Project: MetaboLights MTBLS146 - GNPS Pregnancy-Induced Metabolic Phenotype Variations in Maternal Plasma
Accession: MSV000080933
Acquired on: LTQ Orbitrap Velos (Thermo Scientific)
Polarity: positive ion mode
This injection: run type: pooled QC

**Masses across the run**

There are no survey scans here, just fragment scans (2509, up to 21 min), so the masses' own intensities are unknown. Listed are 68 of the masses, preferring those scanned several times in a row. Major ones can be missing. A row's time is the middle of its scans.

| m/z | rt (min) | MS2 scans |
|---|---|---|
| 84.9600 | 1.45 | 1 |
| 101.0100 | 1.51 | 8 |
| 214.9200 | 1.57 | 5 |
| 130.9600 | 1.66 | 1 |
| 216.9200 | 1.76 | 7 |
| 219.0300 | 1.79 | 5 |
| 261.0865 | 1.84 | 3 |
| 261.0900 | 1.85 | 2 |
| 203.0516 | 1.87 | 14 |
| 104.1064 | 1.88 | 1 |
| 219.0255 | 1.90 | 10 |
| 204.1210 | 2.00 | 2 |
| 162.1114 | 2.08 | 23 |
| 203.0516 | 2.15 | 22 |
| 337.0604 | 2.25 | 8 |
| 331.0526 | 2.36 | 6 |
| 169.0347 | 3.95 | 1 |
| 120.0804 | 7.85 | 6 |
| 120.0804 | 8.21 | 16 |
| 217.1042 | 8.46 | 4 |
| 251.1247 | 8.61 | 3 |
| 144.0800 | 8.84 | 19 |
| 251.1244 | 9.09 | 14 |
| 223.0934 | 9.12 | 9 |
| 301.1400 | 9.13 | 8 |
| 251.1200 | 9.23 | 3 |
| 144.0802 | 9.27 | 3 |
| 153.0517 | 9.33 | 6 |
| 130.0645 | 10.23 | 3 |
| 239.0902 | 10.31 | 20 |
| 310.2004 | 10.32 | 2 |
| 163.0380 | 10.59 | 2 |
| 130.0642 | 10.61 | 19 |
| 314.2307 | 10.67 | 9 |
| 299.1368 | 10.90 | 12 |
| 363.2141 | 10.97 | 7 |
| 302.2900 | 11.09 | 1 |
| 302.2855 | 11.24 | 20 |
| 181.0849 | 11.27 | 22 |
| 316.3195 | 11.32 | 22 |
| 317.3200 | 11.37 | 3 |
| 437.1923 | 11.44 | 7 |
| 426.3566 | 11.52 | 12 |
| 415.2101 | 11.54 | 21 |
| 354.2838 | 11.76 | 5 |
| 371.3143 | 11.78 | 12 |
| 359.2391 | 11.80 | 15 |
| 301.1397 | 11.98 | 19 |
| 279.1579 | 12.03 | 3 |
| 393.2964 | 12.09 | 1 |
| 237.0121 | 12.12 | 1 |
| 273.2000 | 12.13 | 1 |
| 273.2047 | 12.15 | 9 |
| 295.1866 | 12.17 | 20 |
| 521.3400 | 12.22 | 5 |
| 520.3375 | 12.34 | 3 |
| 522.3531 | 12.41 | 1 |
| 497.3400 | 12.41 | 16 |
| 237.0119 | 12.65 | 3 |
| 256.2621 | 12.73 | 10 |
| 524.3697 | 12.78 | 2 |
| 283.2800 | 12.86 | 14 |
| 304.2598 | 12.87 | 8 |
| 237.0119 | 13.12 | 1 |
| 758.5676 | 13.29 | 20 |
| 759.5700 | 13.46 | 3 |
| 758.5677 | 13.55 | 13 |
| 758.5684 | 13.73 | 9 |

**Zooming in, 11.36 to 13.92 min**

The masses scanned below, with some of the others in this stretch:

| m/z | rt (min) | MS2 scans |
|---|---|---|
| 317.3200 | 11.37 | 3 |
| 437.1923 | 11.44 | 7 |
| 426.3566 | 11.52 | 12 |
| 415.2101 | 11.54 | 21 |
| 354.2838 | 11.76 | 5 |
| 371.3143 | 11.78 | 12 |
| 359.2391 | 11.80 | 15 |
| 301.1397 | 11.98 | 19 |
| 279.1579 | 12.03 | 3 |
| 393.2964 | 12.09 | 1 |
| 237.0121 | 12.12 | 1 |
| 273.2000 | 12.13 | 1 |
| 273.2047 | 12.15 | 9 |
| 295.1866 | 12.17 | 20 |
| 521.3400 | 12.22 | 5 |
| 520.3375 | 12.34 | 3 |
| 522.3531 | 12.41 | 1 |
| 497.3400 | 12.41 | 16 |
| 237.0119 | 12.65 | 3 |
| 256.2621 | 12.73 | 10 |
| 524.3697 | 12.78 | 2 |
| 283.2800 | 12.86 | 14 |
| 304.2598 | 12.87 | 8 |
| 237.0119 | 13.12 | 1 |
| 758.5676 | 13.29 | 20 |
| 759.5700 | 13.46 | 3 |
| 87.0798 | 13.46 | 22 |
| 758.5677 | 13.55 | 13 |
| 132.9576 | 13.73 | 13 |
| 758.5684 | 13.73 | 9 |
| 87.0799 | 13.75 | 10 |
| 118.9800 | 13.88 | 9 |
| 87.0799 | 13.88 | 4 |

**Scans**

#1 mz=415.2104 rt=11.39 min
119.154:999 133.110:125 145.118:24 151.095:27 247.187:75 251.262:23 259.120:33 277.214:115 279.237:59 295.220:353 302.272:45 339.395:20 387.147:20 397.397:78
Best ion formula, uncertain: C22H32NaO6+. This scan alone may not settle the call. Some main peaks are unassigned, so the spectrum may be mixed.

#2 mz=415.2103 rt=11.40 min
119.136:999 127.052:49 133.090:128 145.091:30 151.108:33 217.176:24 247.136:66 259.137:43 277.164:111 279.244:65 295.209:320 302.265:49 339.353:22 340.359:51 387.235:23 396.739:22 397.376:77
Best ion formula, uncertain: C24H31O6+. This scan alone may not settle the call. Some main peaks are unassigned, so the spectrum may be mixed.

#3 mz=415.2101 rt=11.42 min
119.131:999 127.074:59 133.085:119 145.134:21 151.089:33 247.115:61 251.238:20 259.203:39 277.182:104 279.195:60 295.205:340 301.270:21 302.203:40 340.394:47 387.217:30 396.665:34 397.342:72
Best ion formula, uncertain: C24H31O6+. This scan alone may not settle the call. Some main peaks are unassigned, so the spectrum may be mixed.

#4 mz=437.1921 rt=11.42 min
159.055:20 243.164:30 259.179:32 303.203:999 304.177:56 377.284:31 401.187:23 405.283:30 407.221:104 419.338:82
Best ion formula, uncertain: C24H30NaO6+. This ion alone may not settle the call. Some main peaks are unassigned, so the spectrum may be mixed.

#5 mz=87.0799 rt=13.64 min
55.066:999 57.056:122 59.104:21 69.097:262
Best ion formula, uncertain: C5H11O+. This scan alone may not settle the call. Some main peaks are unassigned, so the spectrum may be mixed.

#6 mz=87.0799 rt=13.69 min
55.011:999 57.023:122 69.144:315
The ion is C5H11O+. This scan alone may not settle the call. Some main peaks are unassigned, so the spectrum may be mixed.

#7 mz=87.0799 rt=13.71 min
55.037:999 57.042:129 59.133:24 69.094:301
The ion is C5H11O+. This scan alone may not settle the call. Some main peaks are unassigned, so the spectrum may be mixed.

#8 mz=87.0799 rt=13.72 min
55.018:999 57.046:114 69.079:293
The ion is C5H11O+. This scan alone may not settle the call. Some main peaks are unassigned, so the spectrum may be mixed.

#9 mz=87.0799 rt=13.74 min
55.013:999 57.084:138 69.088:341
The ion is C5H11O+. This scan alone may not settle the call. Some main peaks are unassigned, so the spectrum may be mixed.

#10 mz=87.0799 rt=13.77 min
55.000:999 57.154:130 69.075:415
Best ion formula, uncertain: C5H11O+. This scan alone may not settle the call. Some main peaks are unassigned, so the spectrum may be mixed.

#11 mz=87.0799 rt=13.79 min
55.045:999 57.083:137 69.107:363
Best ion formula, uncertain: C5H11O+. This scan alone may not settle the call. Some main peaks are unassigned, so the spectrum may be mixed.

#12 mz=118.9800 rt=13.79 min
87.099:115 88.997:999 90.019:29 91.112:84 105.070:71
Likely inorganic or metal-containing ion. This scan alone may not settle the call. Confidence 0.78.

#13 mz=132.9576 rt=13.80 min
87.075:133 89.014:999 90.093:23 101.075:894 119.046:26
Likely inorganic or metal-containing ion. This scan alone may not settle the call. Confidence 0.72.

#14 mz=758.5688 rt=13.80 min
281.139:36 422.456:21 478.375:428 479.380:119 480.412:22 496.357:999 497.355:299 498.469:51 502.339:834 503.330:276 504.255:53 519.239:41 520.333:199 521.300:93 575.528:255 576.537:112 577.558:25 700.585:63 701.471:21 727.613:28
Best ion formula, uncertain: C42H81NO8P+. This scan alone may not settle the call.

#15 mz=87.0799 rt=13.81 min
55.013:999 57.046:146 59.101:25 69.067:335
The ion is C5H11O+. This scan alone may not settle the call. Some main peaks are unassigned, so the spectrum may be mixed.

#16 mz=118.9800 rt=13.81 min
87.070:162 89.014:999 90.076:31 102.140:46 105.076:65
Likely inorganic or metal-containing ion. This scan alone may not settle the call. Confidence 0.78.

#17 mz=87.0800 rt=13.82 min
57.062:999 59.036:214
Best ion formula, uncertain: C5H11O+. This scan alone may not settle the call. Some main peaks are unassigned, so the spectrum may be mixed.

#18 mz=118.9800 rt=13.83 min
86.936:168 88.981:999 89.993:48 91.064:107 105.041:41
Likely inorganic or metal-containing ion. This scan alone may not settle the call. Confidence 0.78.

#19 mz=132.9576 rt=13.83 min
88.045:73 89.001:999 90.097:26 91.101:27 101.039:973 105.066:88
Likely inorganic or metal-containing ion. This scan alone may not settle the call. Confidence 0.73.

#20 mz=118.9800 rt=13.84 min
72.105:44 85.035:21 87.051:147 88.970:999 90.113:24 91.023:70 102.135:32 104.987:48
Likely inorganic or metal-containing ion. This scan alone may not settle the call. Confidence 0.78.

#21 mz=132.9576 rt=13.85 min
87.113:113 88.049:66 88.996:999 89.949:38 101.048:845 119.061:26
Likely inorganic or metal-containing ion. This scan alone may not settle the call. Confidence 0.61.

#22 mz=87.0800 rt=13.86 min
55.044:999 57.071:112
The ion is C5H11O+. This scan alone may not settle the call. Some main peaks are unassigned, so the spectrum may be mixed.

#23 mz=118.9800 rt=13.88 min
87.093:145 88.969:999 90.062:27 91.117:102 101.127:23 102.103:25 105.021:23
Likely inorganic or metal-containing ion. This scan alone may not settle the call. Confidence 0.78.

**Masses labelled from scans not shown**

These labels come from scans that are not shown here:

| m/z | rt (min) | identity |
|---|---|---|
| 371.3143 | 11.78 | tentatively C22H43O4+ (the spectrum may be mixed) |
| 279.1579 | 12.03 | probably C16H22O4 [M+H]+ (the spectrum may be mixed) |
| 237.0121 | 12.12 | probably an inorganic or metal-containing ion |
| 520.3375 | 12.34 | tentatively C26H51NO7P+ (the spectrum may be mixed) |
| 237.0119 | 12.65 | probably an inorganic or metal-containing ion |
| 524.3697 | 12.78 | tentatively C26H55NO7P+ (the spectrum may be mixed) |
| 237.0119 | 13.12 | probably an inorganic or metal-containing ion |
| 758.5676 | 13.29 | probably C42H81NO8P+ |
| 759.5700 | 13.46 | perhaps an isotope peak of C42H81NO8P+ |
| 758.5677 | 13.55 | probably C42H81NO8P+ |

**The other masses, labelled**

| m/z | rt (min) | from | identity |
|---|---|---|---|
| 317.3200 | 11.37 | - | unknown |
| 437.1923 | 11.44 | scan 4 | tentatively C24H30NaO6+ (the spectrum may be mixed) |
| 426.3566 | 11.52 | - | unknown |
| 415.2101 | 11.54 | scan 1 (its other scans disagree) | tentatively C22H32NaO6+ (the spectrum may be mixed) |
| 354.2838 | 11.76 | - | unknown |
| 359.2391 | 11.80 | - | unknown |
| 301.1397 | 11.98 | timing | probably [M+Na]+ of the molecule that gives 279.1579 (C16H22O4) |
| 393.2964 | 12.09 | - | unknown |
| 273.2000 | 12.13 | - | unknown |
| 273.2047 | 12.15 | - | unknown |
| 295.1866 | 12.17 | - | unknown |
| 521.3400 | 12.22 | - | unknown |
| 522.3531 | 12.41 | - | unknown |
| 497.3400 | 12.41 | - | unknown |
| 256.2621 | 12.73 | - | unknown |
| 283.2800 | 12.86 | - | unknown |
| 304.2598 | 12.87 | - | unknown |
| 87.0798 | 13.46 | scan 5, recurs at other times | tentatively C5H11O+ (the spectrum may be mixed) (perhaps background, or a peak's tail) |
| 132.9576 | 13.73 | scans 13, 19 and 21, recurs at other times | probably an inorganic or metal-containing ion (perhaps background, or a peak's tail) |
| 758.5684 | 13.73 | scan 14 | tentatively C42H81NO8P+ |
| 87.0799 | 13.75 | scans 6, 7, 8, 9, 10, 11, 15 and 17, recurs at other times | probably C5H11O+ (the spectrum may be mixed) (perhaps background, or a peak's tail) |
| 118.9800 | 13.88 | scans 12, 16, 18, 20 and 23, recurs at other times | probably an inorganic or metal-containing ion (perhaps background, or a peak's tail) |
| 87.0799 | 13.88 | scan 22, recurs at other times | probably C5H11O+ (the spectrum may be mixed) (perhaps background, or a peak's tail) |

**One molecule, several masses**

- At 12.03 min, 2 masses probably come from one molecule, C16H22O4: 279.1579 [M+H]+ and 301.1397 [M+Na]+.